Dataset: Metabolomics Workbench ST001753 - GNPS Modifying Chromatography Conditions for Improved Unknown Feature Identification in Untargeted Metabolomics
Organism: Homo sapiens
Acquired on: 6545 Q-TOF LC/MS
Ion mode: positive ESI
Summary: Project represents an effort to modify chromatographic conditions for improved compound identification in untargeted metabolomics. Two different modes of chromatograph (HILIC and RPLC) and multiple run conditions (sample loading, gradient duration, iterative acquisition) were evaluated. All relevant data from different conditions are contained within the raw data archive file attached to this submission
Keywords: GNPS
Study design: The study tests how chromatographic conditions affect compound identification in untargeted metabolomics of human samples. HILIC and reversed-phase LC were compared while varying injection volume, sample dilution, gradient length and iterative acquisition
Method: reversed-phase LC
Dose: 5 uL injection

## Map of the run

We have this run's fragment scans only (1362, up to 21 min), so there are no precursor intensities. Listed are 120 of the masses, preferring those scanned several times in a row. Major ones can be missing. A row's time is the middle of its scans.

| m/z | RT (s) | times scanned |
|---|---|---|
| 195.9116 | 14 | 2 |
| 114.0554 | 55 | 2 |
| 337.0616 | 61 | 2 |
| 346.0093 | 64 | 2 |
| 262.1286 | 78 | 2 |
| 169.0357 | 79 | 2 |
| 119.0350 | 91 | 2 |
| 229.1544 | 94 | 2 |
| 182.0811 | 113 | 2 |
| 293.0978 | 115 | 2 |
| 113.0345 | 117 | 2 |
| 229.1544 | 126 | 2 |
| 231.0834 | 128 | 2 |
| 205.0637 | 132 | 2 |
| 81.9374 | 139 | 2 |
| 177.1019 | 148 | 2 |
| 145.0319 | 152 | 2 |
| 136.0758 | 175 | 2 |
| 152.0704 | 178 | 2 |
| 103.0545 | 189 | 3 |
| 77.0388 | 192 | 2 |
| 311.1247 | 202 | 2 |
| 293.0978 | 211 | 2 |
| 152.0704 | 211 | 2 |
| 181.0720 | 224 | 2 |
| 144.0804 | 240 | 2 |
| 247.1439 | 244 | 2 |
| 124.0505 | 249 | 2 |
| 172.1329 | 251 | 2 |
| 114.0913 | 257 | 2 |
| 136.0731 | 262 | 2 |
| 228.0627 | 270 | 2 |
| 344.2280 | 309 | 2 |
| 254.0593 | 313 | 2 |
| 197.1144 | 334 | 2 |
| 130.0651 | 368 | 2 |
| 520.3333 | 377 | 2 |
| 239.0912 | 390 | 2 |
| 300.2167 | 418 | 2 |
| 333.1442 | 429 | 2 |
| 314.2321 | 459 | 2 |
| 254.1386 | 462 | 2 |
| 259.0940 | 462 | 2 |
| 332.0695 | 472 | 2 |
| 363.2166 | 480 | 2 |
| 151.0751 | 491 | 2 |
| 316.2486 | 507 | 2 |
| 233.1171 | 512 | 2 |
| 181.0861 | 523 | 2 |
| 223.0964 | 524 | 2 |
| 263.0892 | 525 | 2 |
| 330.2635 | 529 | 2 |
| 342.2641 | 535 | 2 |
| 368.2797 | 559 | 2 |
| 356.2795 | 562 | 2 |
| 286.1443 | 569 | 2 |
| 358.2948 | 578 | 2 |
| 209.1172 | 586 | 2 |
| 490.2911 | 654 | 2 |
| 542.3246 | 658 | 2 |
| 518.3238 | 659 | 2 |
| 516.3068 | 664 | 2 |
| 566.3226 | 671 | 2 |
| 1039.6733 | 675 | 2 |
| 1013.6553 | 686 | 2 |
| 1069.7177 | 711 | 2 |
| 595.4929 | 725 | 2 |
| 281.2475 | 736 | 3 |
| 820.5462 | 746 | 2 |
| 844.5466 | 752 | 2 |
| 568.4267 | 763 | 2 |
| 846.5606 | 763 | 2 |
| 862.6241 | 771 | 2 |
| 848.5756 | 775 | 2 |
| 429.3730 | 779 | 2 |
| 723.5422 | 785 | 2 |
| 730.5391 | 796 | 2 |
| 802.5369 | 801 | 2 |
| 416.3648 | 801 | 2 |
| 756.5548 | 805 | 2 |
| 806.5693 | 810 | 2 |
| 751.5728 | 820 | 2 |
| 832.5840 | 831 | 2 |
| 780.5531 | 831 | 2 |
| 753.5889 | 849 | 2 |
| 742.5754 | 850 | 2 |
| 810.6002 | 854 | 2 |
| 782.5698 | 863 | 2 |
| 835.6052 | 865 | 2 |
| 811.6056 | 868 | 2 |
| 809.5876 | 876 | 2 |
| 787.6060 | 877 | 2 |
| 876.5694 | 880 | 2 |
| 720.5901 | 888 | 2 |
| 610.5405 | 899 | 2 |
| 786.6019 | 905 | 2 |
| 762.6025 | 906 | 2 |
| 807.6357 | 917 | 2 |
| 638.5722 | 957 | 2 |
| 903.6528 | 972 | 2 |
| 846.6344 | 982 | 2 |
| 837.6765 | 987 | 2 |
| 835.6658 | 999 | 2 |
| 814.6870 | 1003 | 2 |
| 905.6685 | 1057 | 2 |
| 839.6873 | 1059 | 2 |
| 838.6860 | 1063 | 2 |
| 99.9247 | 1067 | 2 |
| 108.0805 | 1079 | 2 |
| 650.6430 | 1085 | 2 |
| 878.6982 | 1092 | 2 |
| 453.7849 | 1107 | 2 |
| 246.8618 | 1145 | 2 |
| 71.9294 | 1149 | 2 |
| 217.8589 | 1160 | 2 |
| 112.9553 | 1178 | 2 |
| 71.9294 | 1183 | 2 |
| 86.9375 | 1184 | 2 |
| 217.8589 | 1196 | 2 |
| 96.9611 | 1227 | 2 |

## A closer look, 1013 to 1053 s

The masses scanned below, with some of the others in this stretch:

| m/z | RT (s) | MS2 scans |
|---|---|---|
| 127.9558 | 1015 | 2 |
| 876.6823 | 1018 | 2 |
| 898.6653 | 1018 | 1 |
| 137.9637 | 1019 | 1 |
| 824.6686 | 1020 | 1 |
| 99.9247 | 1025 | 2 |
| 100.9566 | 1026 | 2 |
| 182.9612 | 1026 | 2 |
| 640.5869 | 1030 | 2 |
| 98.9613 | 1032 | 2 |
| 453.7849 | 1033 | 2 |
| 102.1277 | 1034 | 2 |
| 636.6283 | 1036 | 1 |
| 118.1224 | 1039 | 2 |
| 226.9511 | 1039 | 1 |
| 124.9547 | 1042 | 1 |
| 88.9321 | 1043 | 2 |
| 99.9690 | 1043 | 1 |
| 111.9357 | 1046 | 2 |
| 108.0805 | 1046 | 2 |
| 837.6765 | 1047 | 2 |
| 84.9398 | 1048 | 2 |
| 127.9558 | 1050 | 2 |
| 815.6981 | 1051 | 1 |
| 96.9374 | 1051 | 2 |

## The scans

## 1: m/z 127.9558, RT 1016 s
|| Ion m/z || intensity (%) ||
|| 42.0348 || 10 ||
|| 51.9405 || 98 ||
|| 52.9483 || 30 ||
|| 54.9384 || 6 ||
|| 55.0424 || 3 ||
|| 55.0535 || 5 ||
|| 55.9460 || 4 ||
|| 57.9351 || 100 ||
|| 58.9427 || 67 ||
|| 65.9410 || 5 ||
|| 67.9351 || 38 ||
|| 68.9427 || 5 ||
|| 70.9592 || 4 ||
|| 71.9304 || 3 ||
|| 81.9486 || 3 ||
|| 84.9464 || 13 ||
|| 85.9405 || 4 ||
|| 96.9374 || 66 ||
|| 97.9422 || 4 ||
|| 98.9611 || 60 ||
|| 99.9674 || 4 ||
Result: Likely inorganic or metal-containing ion. Estimated probability 0.80.

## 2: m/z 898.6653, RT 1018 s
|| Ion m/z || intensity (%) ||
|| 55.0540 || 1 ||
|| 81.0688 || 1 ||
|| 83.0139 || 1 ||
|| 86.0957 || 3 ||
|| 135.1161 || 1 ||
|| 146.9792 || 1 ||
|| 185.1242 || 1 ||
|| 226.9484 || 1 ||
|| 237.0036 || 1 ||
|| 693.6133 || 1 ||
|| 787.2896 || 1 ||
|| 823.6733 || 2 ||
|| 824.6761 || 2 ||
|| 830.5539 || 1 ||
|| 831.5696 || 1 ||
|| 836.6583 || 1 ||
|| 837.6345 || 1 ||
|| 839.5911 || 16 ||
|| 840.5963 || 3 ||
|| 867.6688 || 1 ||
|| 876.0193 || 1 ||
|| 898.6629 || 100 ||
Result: Ion C52H94NNaO7P+, likely [M+Na]+ of C52H94NO7P; structure open. Estimated probability 0.91. Class: Glycerophospholipids.
Peaks:
- 55.0540 = C4H7+
- 81.0688 = C6H9+
- 86.0957 = C5H12N+
- 135.1161 = C10H15+
- 839.5911 = C49H85NaO7P+ (loss of C3H9N)
- 898.6629 = C52H94NNaO7P+ precursor

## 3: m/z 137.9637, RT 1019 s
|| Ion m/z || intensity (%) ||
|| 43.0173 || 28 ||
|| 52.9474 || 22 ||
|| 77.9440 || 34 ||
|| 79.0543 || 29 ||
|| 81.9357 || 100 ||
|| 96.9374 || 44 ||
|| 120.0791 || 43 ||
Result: Likely inorganic or metal-containing ion. Estimated probability 0.65.

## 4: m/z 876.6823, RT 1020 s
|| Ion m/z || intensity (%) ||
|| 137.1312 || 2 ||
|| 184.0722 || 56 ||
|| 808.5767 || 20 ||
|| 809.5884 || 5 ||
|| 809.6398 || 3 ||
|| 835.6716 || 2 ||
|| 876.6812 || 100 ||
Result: Comes out with scan 2, and the two masses fit one molecule, C52H94NO7P, as [M+Na]+ there and [M+H]+ here. [M+H]+ of PC O-44:6, C52H94NO7P (rule-based lipid annotation). Only the total of carbons and double bonds is known.
Peaks:
- 184.0722 = C5H15NO4P+
- 809.6398 = C48H90O7P+ (loss of C4H5N)
- 876.6812 = C52H95NO7P+ precursor

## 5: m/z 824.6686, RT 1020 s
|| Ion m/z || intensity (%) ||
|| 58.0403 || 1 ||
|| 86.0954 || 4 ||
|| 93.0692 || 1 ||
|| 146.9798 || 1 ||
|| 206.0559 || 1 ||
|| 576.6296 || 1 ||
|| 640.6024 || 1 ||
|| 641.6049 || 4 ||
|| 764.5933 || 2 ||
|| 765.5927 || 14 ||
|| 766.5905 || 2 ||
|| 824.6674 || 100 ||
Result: Tentative composition C46H93N2NaO6P+. The selected precursor is its M+1 isotope peak.

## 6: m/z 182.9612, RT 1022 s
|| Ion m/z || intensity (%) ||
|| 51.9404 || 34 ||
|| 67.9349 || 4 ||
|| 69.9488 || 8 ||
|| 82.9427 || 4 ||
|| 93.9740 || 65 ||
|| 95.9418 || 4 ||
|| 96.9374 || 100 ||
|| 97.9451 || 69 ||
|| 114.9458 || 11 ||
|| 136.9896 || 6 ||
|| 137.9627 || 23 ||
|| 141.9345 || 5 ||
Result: Likely inorganic or metal-containing ion. Estimated probability 0.80.

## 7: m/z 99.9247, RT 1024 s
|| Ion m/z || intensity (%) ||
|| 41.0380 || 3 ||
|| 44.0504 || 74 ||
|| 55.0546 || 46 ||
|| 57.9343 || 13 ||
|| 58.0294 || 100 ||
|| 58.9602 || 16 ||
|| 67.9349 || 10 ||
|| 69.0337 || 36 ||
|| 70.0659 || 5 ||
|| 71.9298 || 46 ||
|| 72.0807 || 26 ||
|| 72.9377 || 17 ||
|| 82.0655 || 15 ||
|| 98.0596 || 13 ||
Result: Precursor loses CO to 71.9298.

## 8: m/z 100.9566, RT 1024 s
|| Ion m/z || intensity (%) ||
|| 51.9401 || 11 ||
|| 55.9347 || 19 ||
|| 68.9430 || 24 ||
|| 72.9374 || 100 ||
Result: Likely inorganic or metal-containing ion. Estimated probability 0.80.

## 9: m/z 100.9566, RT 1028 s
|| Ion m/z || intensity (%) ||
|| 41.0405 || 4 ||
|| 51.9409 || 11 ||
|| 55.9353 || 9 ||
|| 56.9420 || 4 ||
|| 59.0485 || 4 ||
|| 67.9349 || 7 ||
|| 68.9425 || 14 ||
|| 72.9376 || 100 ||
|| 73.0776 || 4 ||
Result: Likely inorganic or metal-containing ion. Estimated probability 0.80.

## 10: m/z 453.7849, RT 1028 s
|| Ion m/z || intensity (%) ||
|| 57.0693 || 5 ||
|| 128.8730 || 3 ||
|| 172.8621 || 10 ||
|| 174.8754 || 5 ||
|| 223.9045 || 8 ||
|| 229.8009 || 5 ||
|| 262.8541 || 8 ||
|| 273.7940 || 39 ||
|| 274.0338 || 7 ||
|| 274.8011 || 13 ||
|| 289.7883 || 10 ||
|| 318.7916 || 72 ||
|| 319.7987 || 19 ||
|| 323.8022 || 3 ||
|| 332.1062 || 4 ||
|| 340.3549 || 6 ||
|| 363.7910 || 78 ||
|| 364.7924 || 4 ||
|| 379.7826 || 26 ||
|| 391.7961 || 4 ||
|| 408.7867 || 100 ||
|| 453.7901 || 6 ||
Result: Likely inorganic or metal-containing ion. Estimated probability 0.80.

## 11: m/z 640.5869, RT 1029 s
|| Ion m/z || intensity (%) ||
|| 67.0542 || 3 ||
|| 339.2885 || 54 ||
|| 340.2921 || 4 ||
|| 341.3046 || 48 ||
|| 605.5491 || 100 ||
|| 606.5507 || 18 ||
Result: Fragments are those of a diacylglycerol. Mass fits DG 18:0_18:1, C39H74O5, as [M+NH4]+.
Peaks:
- 339.2885 = C21H39O3+
- 341.3046 = C21H41O3+
- 605.5491 = C39H73O4+ (loss of H2O + NH3)

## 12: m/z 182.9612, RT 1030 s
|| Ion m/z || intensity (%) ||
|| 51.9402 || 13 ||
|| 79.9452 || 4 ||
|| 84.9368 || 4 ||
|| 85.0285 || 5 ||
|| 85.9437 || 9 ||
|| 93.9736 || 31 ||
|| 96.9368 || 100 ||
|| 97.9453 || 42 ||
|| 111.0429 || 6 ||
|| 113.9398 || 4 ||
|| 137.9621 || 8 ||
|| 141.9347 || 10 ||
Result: Likely inorganic or metal-containing ion. Estimated probability 0.80.

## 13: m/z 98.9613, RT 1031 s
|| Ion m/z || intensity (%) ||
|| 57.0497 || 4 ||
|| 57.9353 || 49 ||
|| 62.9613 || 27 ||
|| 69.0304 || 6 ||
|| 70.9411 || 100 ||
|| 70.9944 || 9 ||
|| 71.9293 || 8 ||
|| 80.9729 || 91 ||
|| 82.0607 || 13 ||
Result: Likely inorganic or metal-containing ion. Estimated probability 0.80.

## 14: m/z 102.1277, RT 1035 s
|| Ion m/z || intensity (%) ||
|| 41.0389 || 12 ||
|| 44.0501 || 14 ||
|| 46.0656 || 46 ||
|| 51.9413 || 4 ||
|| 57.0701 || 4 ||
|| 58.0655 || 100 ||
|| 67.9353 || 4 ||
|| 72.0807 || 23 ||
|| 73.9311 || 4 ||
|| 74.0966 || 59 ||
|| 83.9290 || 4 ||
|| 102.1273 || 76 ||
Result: Tentatively Triethylamine, CCN(CC)CC or a related isomer (C6H15N, [M+H]+). Estimated probability 0.50. Class: Organonitrogen compounds.
Peaks:
- 41.0389 = C3H5+
- 44.0501 = C2H6N+ (loss of C4H10)
- 46.0656 = C2H8N+ (loss of C4H8)
- 58.0655 = C3H8N+ (loss of C3H8)
- 72.0807 = C4H10N+ (loss of C2H6)
- 74.0966 = C4H12N+ (loss of C2H4)
- 102.1273 = C6H16N+ precursor
Structure candidates for C6H15N [M+H]+, most likely first:
- Triethylamine, CCN(CC)CC 47%
- something else 53%

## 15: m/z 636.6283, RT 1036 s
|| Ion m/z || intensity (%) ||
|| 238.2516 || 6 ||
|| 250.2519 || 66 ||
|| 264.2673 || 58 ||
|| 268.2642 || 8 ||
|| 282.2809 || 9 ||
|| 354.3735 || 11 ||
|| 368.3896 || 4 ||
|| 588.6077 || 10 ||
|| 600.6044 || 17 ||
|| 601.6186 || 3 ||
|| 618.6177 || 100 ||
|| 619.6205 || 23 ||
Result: Fragments are those of a ceramide. Mass fits Cer 41:1;O2, C41H81NO3, as [M+H]+.
Peaks:
- 238.2516 = C16H32N+
- 250.2519 = C17H32N+
- 264.2673 = C18H34N+
- 268.2642 = C17H34NO+
- 354.3735 = C23H48NO+
- 368.3896 = C24H50NO+
- 588.6077 = C40H78NO+ (loss of CH4O2)
- 600.6044 = C41H78NO+ (loss of 2 H2O)
- 618.6177 = C41H80NO2+ (loss of H2O)

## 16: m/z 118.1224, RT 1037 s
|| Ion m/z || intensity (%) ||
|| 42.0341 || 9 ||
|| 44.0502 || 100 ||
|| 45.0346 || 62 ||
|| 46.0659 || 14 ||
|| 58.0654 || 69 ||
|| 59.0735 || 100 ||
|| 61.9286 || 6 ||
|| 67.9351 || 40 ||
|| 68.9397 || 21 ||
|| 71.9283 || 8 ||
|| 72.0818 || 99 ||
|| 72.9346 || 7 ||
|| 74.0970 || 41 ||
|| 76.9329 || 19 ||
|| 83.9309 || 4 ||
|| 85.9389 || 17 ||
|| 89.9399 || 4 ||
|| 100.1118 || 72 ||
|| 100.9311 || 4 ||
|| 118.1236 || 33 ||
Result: Tentative composition C6H16NO+. May be an in-source fragment. Estimated probability 0.74.
Peaks:
- 42.0341 = C2H4N+
- 44.0502 = C2H6N+ (loss of C4H10O)
- 46.0659 = C2H8N+ (loss of C4H8O)
- 58.0654 = C3H8N+ (loss of C3H8O)
- 74.0970 = C4H12N+ (loss of C2H4O)
- 100.1118 = C6H14N+ (loss of H2O)
- 118.1236 = C6H16NO+ precursor

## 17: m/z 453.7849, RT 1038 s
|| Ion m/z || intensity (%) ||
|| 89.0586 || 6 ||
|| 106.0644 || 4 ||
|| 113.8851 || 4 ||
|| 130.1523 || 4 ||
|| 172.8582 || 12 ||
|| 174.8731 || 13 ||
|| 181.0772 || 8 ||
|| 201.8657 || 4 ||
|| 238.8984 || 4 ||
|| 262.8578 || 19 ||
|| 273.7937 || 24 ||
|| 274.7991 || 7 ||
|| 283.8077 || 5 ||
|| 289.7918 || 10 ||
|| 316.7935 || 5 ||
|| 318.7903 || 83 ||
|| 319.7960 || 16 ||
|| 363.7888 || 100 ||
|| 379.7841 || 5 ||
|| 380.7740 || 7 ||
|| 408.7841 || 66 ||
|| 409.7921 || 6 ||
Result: Likely inorganic or metal-containing ion. Estimated probability 0.80.

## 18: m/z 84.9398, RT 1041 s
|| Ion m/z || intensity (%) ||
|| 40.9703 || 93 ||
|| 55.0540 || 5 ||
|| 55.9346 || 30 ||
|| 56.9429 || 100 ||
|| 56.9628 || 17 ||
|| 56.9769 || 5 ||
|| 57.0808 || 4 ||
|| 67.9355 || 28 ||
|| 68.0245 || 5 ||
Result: Likely inorganic or metal-containing ion. Estimated probability 0.80.

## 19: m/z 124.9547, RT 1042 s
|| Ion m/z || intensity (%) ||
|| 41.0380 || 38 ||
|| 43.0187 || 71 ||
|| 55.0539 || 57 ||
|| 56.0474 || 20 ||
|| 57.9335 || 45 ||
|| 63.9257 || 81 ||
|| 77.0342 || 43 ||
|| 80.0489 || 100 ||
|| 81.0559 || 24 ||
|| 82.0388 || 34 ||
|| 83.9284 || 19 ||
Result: Unknown.

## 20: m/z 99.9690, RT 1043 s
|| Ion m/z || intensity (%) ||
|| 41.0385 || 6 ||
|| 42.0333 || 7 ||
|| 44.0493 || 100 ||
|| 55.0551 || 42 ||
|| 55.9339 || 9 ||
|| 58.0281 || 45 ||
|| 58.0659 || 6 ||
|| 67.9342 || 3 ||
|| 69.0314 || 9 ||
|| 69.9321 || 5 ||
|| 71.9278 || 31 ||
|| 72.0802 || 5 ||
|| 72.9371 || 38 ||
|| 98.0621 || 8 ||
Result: No confident match or formula.

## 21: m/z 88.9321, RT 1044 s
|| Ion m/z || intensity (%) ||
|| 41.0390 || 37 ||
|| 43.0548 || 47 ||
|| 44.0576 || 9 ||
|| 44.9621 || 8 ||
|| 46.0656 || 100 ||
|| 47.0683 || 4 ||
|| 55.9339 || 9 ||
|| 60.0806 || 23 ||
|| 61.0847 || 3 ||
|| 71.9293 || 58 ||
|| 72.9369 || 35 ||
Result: Probably not a sample metabolite as such: iron adduct ion, FeHO2+. Estimated probability 0.97.

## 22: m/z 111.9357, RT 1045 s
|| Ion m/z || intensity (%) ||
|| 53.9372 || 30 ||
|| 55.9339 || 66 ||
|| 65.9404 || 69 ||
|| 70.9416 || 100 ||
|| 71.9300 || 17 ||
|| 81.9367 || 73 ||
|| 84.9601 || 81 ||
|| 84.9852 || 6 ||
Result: Likely inorganic or metal-containing ion. Estimated probability 0.65.

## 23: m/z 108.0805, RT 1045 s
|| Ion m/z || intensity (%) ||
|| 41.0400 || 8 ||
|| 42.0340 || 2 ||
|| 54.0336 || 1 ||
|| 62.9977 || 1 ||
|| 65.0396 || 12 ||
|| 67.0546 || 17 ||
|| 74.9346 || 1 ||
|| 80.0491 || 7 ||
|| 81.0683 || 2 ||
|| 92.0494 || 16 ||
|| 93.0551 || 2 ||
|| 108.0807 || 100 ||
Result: [M+H]+, C7H9N, c1(C)cccc(C)n1, 2,6-Dimethylpyridine [level 2]. Compound class: Organoheterocyclic compounds > Pyridines and derivatives.
Peaks:
- 42.0340 = C2H4N+ (loss of C5H6)
- 67.0546 = C5H7+ (loss of C2H3N)
- 80.0491 = C5H6N+ (loss of C2H4)
- 92.0494 = C6H6N+ (loss of CH4)
- 108.0807 = C7H10N+ precursor

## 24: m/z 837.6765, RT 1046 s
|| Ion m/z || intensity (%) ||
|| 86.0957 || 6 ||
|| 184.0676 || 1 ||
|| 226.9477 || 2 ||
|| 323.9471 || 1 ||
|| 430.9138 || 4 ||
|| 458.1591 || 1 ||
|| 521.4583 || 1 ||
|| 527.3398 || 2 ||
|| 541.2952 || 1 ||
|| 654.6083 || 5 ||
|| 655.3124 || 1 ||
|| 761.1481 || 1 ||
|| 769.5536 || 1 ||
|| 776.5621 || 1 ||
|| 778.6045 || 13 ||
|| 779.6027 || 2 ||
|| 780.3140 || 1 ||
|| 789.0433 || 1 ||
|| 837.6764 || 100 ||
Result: Ion C47H95N2NaO6P+, likely [M+Na]+ of C47H95N2O6P; structure open. Estimated probability 0.85.
Peaks:
- 86.0957 = C5H12N+
- 778.6045 = C44H86NNaO6P+ (loss of C3H9N)
- 779.6027 = C43H85N2NaO6P+ (loss of C4H10)
- 837.6764 = C47H95N2NaO6P+ precursor

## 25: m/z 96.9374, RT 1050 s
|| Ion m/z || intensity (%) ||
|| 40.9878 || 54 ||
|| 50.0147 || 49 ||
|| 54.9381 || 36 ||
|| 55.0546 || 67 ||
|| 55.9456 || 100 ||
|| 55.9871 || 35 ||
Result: Likely inorganic or metal-containing ion. Estimated probability 0.65.

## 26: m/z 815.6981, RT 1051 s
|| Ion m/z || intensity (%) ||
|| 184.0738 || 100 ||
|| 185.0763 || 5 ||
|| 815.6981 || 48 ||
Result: sphingomyelin; SM 42:1;O2; C47H95N2O6P; [M+H]+.
Peaks:
- 184.0738 = C5H15NO4P+
- 815.6981 = C47H96N2O6P+ precursor

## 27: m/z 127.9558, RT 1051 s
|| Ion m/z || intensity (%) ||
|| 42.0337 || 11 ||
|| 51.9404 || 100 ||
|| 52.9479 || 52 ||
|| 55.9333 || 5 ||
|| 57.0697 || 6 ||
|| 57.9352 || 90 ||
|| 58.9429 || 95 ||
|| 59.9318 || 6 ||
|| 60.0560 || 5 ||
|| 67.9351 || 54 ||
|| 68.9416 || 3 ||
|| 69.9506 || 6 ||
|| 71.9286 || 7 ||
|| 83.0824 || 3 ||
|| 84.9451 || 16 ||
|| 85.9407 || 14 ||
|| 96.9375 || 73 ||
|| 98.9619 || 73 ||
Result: Likely inorganic or metal-containing ion. Estimated probability 0.80.

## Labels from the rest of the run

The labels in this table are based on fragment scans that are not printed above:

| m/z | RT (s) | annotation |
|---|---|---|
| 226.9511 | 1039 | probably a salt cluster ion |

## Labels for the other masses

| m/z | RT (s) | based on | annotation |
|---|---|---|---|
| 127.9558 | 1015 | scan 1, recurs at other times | probably an inorganic or metal-containing ion (perhaps background, or a peak's tail) |
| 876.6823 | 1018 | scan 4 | PC O-44:6, C52H94NO7P [M+H]+ |
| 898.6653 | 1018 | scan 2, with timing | probably [M+Na]+ of the molecule that gives 876.6823 (PC O-44:6) |
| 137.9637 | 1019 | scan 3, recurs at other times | probably an inorganic or metal-containing ion (perhaps background, or a peak's tail) |
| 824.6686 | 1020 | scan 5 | perhaps an isotope peak of C46H93N2NaO6P+ |
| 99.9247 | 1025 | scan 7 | no label |
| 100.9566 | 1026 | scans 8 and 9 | probably an inorganic or metal-containing ion |
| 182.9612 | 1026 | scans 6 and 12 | probably an inorganic or metal-containing ion |
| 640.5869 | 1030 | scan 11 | DG 18:0_18:1, C39H74O5 [M+NH4]+ |
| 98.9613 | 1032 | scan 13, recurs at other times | probably an inorganic or metal-containing ion (perhaps background, or a peak's tail) |
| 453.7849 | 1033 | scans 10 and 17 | probably an inorganic or metal-containing ion |
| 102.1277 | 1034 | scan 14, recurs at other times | tentatively Triethylamine or an isomer, C6H15N [M+H]+, usually a lab contaminant (perhaps background, or a peak's tail) |
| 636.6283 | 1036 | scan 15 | Cer 41:1;O2, C41H81NO3 [M+H]+ |
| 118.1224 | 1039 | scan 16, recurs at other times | tentatively C6H16NO+ (perhaps background, or a peak's tail) |
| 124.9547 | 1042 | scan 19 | no label |
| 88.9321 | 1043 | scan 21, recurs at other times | probably an iron adduct ion (perhaps background, or a peak's tail) |
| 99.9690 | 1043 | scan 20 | no label |
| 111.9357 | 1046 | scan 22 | probably an inorganic or metal-containing ion |
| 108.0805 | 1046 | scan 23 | putatively 2,6-Dimethylpyridine, C7H9N [M+H]+, usually a lab contaminant |
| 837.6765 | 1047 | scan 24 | probably C47H95N2O6P [M+Na]+ |
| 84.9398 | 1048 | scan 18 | probably an inorganic or metal-containing ion |
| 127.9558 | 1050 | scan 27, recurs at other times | probably an inorganic or metal-containing ion (perhaps background, or a peak's tail) |
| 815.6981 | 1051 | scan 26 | SM 42:1;O2, C47H95N2O6P [M+H]+ |
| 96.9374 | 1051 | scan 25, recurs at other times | probably an inorganic or metal-containing ion (perhaps background, or a peak's tail) |

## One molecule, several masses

- At 1018 s, 2 masses probably come from one molecule, PC O-44:6 (C52H94NO7P): 876.6823 [M+H]+ and 898.6653 [M+Na]+.